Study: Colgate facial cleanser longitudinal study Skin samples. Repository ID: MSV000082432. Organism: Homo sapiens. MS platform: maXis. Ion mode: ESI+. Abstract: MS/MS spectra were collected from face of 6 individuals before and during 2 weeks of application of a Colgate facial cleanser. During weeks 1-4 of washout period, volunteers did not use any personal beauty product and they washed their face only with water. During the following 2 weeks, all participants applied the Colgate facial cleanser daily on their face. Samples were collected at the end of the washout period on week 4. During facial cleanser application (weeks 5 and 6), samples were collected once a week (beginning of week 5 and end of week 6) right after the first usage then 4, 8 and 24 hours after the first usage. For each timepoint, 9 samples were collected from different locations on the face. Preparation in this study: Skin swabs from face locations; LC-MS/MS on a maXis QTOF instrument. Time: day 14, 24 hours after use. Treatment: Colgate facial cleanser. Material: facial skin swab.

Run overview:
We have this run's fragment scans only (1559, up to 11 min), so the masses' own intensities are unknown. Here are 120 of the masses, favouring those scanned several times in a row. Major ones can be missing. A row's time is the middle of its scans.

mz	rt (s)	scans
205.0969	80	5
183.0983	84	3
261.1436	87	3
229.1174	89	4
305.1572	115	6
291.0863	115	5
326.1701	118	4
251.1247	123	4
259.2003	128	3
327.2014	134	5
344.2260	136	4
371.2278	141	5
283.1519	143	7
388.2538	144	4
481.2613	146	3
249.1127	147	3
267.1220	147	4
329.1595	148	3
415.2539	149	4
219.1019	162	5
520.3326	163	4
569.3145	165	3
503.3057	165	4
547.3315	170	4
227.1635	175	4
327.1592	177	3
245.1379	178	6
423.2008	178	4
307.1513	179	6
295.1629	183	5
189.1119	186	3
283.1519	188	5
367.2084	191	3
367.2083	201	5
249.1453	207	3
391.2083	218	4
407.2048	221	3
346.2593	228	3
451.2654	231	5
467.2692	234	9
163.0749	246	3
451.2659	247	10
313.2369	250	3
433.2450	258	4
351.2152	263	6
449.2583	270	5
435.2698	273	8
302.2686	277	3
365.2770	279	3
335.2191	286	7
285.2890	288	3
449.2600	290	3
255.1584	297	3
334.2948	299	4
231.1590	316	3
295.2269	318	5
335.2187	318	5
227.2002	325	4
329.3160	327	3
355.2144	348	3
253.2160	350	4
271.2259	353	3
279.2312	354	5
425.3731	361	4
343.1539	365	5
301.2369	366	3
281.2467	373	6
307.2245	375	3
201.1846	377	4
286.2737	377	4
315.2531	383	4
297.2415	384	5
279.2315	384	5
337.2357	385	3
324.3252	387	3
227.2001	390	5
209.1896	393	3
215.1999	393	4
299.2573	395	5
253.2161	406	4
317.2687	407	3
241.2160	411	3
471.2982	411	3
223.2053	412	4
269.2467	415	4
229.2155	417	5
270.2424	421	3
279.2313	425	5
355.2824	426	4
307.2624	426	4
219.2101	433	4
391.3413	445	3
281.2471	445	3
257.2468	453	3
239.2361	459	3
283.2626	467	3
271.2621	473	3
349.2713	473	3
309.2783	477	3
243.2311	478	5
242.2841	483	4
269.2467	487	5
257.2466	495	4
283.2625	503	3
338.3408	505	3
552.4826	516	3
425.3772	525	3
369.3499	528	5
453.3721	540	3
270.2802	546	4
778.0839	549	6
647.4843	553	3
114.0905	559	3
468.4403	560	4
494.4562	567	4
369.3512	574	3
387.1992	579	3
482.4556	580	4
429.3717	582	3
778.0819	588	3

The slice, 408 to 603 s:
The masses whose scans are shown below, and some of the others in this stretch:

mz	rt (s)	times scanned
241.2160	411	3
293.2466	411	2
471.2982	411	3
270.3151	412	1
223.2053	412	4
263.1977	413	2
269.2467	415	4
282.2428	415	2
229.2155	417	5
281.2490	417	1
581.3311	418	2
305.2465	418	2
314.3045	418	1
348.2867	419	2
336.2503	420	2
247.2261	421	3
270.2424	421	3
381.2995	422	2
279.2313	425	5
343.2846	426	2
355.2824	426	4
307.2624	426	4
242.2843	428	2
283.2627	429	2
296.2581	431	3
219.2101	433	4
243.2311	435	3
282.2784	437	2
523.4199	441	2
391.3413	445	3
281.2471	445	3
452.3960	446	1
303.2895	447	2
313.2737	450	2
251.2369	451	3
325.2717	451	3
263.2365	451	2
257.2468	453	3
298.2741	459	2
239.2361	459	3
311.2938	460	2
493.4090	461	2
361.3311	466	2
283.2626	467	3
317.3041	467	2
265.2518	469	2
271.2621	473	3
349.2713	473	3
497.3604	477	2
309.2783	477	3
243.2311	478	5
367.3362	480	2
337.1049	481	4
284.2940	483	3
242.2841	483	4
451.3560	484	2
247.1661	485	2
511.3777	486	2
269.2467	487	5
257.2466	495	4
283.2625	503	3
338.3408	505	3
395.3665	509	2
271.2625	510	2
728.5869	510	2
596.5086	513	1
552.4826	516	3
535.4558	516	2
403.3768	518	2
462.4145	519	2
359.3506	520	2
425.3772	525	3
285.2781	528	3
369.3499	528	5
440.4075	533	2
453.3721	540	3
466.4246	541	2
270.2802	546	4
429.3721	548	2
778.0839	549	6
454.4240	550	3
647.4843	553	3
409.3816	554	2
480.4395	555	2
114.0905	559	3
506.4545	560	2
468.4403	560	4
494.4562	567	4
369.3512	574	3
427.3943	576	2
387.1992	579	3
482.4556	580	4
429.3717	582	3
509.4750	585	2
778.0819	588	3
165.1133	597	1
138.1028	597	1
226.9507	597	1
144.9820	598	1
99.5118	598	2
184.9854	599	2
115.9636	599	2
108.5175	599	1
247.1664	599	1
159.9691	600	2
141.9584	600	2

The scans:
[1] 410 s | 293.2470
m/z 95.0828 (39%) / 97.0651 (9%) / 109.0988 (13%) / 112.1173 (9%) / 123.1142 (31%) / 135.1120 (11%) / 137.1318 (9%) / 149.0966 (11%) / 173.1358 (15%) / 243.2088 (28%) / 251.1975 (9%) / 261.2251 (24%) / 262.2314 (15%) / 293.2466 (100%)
The ion is C19H33O2+.

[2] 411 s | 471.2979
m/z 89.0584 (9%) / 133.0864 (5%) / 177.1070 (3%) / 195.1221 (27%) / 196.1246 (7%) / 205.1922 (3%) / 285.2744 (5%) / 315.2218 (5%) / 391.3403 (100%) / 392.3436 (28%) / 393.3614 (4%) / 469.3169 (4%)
Ion formula probably C22H47O8S+.
Peak assignments:
  89.0584 C4H9O2+
  133.0864 C6H13O3+
  195.1221 C8H19O5+
  391.3403 C22H47O5+ (loss of SO3)
Candidates for C22H46O8S [M+H]+, with the chance of each:
  CCCCCCCCCCCCCCOCCOCCOCCOCCOS(=O)(=O)O 0.29
  CCCCCCCCCCCCOCCOCCOCCOCC(CC)OS(=O)(=O)O 0.06
  CCCCCCCCCCOCCCOCCCOCCCOCCCOS(=O)(=O)O 0.05
  none of these 0.60

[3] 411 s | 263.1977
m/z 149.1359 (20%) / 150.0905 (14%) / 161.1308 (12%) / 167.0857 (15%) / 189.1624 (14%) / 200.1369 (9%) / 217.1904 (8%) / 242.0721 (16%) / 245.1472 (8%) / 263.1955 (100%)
The ion is C15H28NaO2+. This ion alone may not settle the call.

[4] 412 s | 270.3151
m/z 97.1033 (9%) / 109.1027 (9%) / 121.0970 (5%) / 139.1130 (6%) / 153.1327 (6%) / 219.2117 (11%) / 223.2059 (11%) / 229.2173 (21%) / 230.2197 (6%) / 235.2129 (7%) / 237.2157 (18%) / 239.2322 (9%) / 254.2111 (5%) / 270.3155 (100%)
Ion formula probably C18H40N+.

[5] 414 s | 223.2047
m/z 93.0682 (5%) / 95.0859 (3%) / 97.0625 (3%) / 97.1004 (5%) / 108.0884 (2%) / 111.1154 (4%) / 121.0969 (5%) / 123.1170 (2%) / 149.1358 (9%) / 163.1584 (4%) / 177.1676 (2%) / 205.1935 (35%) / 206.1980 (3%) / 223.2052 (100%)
The ion is C15H27O+. A better scan would help confirm this.
Peak assignments:
  95.0859 C7H11+ (loss of C8H16O)
  97.1004 C7H13+ (loss of C8H14O)
  111.1154 C8H15+ (loss of C7H12O)
  123.1170 C9H15+ (loss of C6H12O)
  205.1935 C15H25+ (loss of H2O)
  223.2052 precursor

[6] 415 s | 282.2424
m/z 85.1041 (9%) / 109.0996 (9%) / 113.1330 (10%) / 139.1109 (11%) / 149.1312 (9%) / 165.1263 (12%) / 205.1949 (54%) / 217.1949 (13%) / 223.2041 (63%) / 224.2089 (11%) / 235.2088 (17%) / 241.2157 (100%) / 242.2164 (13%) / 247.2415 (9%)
The ion is C17H32NO2+.
Peak assignments:
  109.0996 C8H13+ (loss of C9H19NO2)
  113.1330 C8H17+ (loss of C9H15NO2)
  139.1109 C9H15O+ (loss of C8H17NO)
  149.1312 C11H17+ (loss of C6H15NO2)
  165.1263 C11H17O+ (loss of C6H15NO)
  205.1949 C15H25+ (loss of C2H7NO2)
  217.1949 C16H25+
  223.2041 C15H27O+ (loss of C2H5NO)
  241.2157 C15H29O2+ (loss of C2H3N)

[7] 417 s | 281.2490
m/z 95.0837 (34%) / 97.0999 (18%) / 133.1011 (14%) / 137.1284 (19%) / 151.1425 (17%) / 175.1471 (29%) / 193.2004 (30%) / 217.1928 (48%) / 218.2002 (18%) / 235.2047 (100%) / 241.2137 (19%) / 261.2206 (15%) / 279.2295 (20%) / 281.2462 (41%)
Ion formula probably C18H33O2+. May be an in-source fragment.

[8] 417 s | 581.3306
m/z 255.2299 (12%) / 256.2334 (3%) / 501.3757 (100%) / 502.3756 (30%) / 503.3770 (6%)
Likely formula C26H54O10S ([M+Na]+, ion C26H54NaO10S+). Likely class: Organic sulfuric acids and derivatives.
Peak assignments:
  255.2299 C16H31O2+
  501.3757 C26H54NaO7+ (loss of SO3)
Candidates for C26H54O10S [M+Na]+, with the chance of each:
  CCCCCCCCCCCCCCOCCOCCOCCOCCOCCOCCOS(=O)(=O)O 0.46
  none of these 0.54

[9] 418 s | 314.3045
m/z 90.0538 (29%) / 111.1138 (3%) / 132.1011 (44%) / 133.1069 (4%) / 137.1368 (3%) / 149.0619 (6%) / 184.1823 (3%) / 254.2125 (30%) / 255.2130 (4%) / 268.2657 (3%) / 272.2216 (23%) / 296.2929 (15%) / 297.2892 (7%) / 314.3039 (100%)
Likely formula C19H39NO2 ([M+H]+, ion C19H40NO2+).
Peak assignments:
  90.0538 C3H8NO2+
  132.1011 C6H14NO2+ (loss of C13H26)
  296.2929 C19H38NO+ (loss of H2O)
  314.3039 precursor

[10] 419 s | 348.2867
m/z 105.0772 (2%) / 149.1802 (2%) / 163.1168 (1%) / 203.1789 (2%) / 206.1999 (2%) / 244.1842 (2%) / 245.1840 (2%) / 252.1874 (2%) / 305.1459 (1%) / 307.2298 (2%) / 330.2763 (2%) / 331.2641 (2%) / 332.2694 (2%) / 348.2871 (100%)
The ion is C20H39NNaO2+. This ion alone may not settle the call.

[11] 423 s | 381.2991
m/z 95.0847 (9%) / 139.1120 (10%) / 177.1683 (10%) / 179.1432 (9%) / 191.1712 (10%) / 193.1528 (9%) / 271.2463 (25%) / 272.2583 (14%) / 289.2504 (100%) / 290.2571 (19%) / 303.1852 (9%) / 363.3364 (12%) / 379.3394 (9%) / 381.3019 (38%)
The ion is C23H41O4+.
Peak assignments:
  95.0847 C7H11+
  139.1120 C9H15O+
  179.1432 C12H19O+
  289.2504 C20H33O+ (loss of C3H8O3)
  381.3019 precursor

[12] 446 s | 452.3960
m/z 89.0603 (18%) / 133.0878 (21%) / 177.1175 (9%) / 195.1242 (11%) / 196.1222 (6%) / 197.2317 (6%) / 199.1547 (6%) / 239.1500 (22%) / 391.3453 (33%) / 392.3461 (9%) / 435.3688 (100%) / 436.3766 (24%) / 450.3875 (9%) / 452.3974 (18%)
The ion is C24H54NO6+. Likely class: Organooxygen compounds.
Peak assignments:
  435.3688 C24H51O6+ (loss of NH3)
  452.3974 precursor

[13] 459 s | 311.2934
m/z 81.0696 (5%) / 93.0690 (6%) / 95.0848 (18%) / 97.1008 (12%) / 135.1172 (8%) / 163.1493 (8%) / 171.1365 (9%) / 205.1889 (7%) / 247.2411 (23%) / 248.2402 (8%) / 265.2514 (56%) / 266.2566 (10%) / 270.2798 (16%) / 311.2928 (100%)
The ion is C20H39O2+. Likely class: Fatty Acyls. May be an in-source fragment.
Peak assignments:
  81.0696 C6H9+
  93.0690 C7H9+
  95.0848 C7H11+
  97.1008 C7H13+
  135.1172 C10H15+
  171.1365 C10H19O2+ (loss of C10H20)
  247.2411 C18H31+
  265.2514 C18H33O+ (loss of C2H6O)
  311.2928 precursor

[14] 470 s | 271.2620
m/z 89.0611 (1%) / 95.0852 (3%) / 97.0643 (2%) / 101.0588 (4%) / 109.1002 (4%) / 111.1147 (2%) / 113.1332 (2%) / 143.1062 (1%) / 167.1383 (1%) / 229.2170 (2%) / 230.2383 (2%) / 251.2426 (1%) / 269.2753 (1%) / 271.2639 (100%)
The ion is C17H35O2+.

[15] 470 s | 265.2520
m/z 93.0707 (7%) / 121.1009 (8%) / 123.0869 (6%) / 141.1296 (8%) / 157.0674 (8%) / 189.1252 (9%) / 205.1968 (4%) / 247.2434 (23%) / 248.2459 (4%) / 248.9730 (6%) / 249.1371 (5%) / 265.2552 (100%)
Fragments with one fitting formula: 121.1009 C9H13+, 93.0707 C7H9+.

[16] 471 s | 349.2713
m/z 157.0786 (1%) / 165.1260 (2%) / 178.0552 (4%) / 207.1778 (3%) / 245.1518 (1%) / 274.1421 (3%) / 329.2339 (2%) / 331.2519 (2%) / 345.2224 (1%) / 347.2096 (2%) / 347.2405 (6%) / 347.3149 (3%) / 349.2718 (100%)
Ion formula probably C22H37O3+. A better scan would help confirm this.

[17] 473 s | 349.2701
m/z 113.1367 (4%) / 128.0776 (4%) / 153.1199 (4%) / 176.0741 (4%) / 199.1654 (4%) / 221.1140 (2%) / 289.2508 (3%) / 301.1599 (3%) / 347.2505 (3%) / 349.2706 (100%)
Ion formula probably C22H37O3+. A better scan would help confirm this.

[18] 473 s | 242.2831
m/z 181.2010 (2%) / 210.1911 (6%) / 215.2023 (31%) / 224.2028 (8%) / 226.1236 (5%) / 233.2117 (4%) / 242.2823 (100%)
The ion is C16H36N+. A better scan would help confirm this.

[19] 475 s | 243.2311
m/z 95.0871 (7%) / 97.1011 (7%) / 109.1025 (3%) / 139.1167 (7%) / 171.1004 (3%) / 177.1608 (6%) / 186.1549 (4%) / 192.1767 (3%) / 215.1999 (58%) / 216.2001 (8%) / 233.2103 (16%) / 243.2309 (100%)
Ion formula probably C15H31O2+. A better scan would help confirm this.
Peak assignments:
  97.1011 C7H13+ (loss of C8H18O2)
  215.1999 C13H27O2+ (loss of C2H4)
  243.2309 precursor
Candidates for C15H30O2 [M+H]+, with the chance of each:
  Ethyl tridecanoate, CCCCCCCCCCCCC(=O)OCC 0.20
  butyl undecanoate, CCCCCCCCCCC(=O)OCCCC 0.09
  Hexyl nonanoate, CCCCCCCCC(=O)OCCCCCC 0.09
  2-methylpropyl undecanoate, CCCCCCCCCCC(=O)OCC(C)C 0.05
  none of these 0.57

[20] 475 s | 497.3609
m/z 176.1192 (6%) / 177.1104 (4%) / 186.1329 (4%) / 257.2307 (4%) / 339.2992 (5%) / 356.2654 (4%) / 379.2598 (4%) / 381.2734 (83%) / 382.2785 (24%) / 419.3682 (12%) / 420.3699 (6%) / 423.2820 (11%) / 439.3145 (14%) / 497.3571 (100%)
Likely formula C30H50O4 ([M+Na]+, ion C30H50NaO4+). A better scan would help confirm this.
Peak assignments:
  379.2598 C24H36NaO2+ (loss of C6H14O2)
  381.2734 C24H38NaO2+ (loss of C6H12O2)
  439.3145 C27H44NaO3+ (loss of C3H6O)
  497.3571 precursor

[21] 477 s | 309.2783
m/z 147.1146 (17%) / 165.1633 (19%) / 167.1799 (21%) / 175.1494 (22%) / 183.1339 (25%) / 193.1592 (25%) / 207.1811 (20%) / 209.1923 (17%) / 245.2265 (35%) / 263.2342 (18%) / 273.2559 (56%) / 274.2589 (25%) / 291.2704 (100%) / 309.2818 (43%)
The ion is C20H37O2+.

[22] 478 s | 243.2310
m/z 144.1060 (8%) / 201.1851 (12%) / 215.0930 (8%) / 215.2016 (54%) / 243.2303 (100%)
Tentatively Ethyl tridecanoate, CCCCCCCCCCCCC(=O)OCC or a related isomer (C15H30O2, [M+H]+). Likely class: Fatty Acyls.
Peak assignments:
  201.1851 C12H25O2+ (loss of C3H6)
  215.2016 C13H27O2+ (loss of C2H4)
  243.2303 precursor
Candidates for C15H30O2 [M+H]+, with the chance of each:
  Ethyl tridecanoate, CCCCCCCCCCCCC(=O)OCC 0.41
  Methyl tetradecanoate, CCCCCCCCCCCCCC(=O)OC 0.05
  none of these 0.54

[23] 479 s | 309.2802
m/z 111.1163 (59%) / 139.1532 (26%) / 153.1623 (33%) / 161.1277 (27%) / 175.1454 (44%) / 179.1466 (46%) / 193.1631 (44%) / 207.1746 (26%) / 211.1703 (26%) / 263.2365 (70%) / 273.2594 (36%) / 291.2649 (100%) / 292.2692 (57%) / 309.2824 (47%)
Ion formula probably C20H37O2+. Some main peaks are unassigned, so the spectrum may be mixed.

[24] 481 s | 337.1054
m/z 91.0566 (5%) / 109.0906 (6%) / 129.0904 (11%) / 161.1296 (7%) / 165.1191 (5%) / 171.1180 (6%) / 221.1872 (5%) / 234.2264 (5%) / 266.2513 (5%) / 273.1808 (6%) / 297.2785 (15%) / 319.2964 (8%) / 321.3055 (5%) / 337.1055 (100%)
Ion formula probably C18H18NaO5+. A better scan would help confirm this.

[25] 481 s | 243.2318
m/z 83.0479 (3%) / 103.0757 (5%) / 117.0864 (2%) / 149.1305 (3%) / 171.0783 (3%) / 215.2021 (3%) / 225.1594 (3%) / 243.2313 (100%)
Likely formula C15H30O2 ([M+H]+, ion C15H31O2+).

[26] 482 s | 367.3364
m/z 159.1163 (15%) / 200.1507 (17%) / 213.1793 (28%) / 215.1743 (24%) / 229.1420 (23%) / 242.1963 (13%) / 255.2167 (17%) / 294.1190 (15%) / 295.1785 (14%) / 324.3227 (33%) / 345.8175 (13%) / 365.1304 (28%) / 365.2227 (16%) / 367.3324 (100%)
Ion formula probably C27H43+. A better scan would help confirm this. Some main peaks are unassigned, so the spectrum may be mixed.

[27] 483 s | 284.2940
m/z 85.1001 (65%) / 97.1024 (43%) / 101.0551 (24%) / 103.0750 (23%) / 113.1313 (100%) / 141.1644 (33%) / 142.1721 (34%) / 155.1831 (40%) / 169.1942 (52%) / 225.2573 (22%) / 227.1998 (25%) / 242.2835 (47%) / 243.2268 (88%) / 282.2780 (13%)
Likely formula C18H37NO ([M+H]+, ion C18H38NO+).
Peak assignments:
  85.1001 C6H13+ (loss of C12H25NO)
  113.1313 C8H17+ (loss of C10H21NO)
  141.1644 C10H21+ (loss of C8H17NO)
  169.1942 C12H25+ (loss of C6H13NO)
  225.2573 C16H33+ (loss of C2H5NO)
  242.2835 C16H36N+ (loss of C2H2O)
Candidates for C18H37NO [M+H]+, with the chance of each:
  8-ethyl-3,3,6,8,9-pentamethyl-2-nitrosoundecane, CCC(C)C(C)(CC)CC(C)CCC(C)(C)C(C)N=O 0.08
  N-hexadecylacetamide, CCCCCCCCCCCCCCCCNC(C)=O 0.05
  none of these 0.87

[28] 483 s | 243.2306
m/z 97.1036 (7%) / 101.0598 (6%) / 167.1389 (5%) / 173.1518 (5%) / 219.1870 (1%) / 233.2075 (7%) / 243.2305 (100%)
The ion is C15H31O2+. A better scan would help confirm this.

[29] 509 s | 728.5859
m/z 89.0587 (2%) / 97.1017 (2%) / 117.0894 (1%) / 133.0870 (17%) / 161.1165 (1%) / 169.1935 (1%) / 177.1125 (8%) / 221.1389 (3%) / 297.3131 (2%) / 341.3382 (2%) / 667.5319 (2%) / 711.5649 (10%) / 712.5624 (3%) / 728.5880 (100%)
The ion is C38H82NO11+. Likely class: Organooxygen compounds.
Peak assignments:
  97.1017 C7H13+
  117.0894 C6H13O2+
  161.1165 C8H17O3+
  169.1935 C12H25+
  297.3131 C20H41O+
  341.3382 C22H45O2+
  667.5319 C36H75O10+ (loss of C2H7NO)
  711.5649 C38H79O11+ (loss of NH3)
  728.5880 precursor

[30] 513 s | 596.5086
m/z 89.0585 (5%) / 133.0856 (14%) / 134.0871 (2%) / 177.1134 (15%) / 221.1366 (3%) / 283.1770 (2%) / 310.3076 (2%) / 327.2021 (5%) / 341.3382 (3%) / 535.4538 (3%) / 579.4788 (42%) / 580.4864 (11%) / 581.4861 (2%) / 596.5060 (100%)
The ion is C32H70NO8+. Likely class: Organooxygen compounds.
Peak assignments:
  310.3076 C20H40NO+
  327.2021 C14H31O8+
  535.4538 C30H63O7+ (loss of C2H7NO)
  579.4788 C32H67O8+ (loss of NH3)
  596.5060 precursor

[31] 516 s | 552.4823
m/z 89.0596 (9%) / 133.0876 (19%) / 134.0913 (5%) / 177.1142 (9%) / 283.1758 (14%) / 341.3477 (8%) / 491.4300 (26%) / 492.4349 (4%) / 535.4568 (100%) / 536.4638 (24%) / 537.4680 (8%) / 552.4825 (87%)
Likely formula C30H62O7 ([M+NH4]+, ion C30H66NO7+). Likely class: Organooxygen compounds.
Peak assignments:
  283.1758 C12H27O7+
  491.4300 C28H59O6+ (loss of C2H7NO)
  535.4568 C30H63O7+ (loss of NH3)
  552.4825 precursor
Candidates for C30H62O7 [M+NH4]+, with the chance of each:
  CCCCCCCCCCCCCCCCCCOCCOCCOCCOCCOCCOCCO 0.49
  none of these 0.51

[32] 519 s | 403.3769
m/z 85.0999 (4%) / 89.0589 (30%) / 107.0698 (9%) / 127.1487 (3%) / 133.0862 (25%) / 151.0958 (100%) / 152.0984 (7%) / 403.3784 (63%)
The ion is C24H51O4+. Likely class: Organooxygen compounds.
Peak assignments:
  107.0698 C4H11O3+
  151.0958 C6H15O4+
  403.3784 precursor

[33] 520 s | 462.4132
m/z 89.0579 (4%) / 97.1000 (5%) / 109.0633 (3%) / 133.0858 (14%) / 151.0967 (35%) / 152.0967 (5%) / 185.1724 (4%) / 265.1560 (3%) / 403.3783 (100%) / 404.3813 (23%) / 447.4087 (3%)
Likely formula C26H52O5 ([M+NH4]+, ion C26H56NO5+).
Peak assignments:
  97.1000 C7H13+
  151.0967 C6H15O4+
  403.3783 C24H51O4+ (loss of C2H5NO)
Candidates for C26H52O5 [M+NH4]+, with the chance of each:
  2-[2-(2-octadecoxyethoxy)ethoxy]ethyl acetate, CCCCCCCCCCCCCCCCCCOCCOCCOCCOC(C)=O 0.36
  none of these 0.64

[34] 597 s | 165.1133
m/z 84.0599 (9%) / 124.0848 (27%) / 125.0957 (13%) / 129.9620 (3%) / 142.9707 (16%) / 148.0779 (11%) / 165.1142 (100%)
Ion formula probably C8H13N4+. A better scan would help confirm this.

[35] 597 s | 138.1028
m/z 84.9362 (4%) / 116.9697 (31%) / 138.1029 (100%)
Ion formula probably C7H12N3+. A better scan would help confirm this.

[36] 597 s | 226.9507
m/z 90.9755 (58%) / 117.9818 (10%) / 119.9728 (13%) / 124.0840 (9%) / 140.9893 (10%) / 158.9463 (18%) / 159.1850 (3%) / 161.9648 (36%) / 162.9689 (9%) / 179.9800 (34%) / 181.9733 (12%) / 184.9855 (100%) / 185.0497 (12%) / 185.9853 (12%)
Reads as salt cluster ion. A better scan would help confirm this.

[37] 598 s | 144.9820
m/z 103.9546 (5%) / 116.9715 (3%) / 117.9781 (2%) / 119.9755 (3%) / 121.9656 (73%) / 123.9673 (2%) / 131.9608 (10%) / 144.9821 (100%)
Reads as inorganic or metal-containing ion.

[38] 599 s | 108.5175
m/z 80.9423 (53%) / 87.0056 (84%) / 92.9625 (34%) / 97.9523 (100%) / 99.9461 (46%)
Reads as inorganic or metal-containing ion. A better scan would help confirm this.

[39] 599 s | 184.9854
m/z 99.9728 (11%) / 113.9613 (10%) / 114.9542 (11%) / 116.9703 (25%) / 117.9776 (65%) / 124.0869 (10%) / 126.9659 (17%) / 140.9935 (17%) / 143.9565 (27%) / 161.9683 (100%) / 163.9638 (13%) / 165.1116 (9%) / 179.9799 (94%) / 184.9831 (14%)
Reads as inorganic or metal-containing ion.

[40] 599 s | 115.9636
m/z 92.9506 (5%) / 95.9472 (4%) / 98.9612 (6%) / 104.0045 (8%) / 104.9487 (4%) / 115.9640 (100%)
Reads as inorganic or metal-containing ion.

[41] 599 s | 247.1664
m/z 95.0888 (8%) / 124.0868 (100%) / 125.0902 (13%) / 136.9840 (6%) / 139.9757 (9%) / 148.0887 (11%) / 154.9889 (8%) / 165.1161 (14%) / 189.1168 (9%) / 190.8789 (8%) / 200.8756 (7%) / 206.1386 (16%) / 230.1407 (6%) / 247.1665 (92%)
The ion is C12H19N6+. A better scan would help confirm this.
Peak assignments:
  124.0868 C6H10N3+ (loss of C6H9N3)
  206.1386 C10H16N5+ (loss of C2H3N)
  230.1407 C12H16N5+ (loss of NH3)
  247.1665 precursor

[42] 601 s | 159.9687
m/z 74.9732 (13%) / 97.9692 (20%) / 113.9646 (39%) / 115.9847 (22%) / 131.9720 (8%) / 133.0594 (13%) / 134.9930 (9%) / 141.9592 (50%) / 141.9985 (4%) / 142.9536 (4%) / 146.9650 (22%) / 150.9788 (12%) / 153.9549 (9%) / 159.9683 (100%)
Ion formula probably C4H2NO4S+. A better scan would help confirm this.
Peak assignments:
  97.9692 C3NOS+ (loss of CH2O3)
  113.9646 C3NO2S+ (loss of CH2O2)
  141.9592 C4NO3S+ (loss of H2O)
  159.9683 precursor

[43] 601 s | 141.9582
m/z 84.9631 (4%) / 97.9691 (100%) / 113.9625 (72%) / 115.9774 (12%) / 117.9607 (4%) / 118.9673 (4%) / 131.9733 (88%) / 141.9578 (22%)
Reads as inorganic or metal-containing ion.

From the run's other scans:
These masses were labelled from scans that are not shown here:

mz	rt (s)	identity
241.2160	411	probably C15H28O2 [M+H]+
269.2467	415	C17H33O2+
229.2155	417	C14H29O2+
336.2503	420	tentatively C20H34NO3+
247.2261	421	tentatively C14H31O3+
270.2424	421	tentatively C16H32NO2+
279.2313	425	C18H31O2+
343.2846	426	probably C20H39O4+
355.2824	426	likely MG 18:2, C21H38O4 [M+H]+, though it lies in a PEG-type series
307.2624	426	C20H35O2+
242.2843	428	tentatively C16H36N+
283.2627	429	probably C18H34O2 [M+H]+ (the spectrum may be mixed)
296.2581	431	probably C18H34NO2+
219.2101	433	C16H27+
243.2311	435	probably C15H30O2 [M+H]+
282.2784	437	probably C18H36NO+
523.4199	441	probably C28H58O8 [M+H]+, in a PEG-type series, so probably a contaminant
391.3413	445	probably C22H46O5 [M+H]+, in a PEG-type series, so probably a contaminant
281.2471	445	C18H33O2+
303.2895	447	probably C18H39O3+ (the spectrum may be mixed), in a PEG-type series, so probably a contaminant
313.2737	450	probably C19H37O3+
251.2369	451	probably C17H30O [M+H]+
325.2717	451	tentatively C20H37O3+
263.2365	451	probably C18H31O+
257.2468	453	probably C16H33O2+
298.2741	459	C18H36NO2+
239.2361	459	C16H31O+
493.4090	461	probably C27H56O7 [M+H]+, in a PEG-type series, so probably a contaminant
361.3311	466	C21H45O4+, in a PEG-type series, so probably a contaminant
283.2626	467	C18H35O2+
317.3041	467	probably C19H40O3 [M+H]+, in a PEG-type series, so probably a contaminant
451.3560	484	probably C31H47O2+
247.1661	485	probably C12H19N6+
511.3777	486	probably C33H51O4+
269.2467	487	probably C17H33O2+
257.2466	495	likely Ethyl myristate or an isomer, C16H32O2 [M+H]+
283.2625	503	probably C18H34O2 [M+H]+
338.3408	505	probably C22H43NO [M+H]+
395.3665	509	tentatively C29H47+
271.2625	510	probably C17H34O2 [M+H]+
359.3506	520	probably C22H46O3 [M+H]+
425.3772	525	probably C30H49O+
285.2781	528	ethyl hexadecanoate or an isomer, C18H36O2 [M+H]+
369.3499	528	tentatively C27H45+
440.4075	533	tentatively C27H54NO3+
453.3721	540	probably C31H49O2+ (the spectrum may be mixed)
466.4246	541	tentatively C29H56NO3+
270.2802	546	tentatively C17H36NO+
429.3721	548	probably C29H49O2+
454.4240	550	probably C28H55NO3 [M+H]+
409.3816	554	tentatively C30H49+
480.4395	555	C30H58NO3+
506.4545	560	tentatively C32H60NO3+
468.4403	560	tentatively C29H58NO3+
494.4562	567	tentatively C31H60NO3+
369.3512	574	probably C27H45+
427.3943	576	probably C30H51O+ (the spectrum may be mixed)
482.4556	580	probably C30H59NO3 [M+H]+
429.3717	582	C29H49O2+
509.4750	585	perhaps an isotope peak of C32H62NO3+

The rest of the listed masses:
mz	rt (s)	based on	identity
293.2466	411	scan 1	probably C19H33O2+
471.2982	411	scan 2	tentatively C22H47O8S+
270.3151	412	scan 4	tentatively C18H40N+
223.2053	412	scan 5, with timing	probably [M+H-H2O]+ of the molecule that gives 241.2160 (C15H28O2)
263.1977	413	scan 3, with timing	probably [M+Na]+ of the molecule that gives 241.2160 (C15H28O2)
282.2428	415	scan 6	C17H32NO2+
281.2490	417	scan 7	tentatively C18H33O2+
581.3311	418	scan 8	probably C26H54O10S [M+Na]+
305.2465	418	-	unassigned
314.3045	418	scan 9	probably C19H39NO2 [M+H]+
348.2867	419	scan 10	probably C20H39NNaO2+
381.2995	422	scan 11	C23H41O4+
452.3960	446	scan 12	C24H54NO6+
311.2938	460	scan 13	C20H39O2+
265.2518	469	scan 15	unassigned
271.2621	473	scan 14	probably C17H35O2+
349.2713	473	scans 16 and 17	tentatively C22H37O3+
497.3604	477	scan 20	probably C30H50O4 [M+Na]+
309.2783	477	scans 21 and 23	probably C20H37O2+
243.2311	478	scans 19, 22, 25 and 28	tentatively Ethyl tridecanoate or an isomer, C15H30O2 [M+H]+
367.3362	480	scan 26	tentatively C27H43+ (the spectrum may be mixed)
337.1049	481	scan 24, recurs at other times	tentatively C18H18NaO5+ (perhaps background, or a peak's tail)
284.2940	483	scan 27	probably C18H37NO [M+H]+
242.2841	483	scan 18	probably C16H36N+
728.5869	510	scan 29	C38H82NO11+
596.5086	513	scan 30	C32H70NO8+
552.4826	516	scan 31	probably C30H62O7 [M+NH4]+
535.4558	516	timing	probably [M+H]+ of the molecule that gives 552.4826 (C30H62O7)
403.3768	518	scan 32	C24H51O4+
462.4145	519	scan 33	probably C26H52O5 [M+NH4]+
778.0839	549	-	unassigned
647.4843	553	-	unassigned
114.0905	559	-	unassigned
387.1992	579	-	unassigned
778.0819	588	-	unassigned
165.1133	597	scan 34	tentatively C8H13N4+
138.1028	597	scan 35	tentatively C7H12N3+
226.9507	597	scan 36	probably a salt cluster ion
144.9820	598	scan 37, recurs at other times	probably an inorganic or metal-containing ion (perhaps background, or a peak's tail)
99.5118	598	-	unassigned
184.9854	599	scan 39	probably an inorganic or metal-containing ion
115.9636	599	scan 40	probably an inorganic or metal-containing ion
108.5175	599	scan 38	probably an inorganic or metal-containing ion
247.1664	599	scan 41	probably C12H19N6+
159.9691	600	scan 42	tentatively C4H2NO4S+
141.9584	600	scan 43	probably an inorganic or metal-containing ion

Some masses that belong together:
- At 411 s, 3 masses probably come from one molecule, C15H28O2: 241.2160 [M+H]+, 263.1977 [M+Na]+ and 223.2053 [M+H-H2O]+.
- At 516 s, 2 masses probably come from one molecule, C30H62O7: 552.4826 [M+NH4]+ and 535.4558 [M+H]+.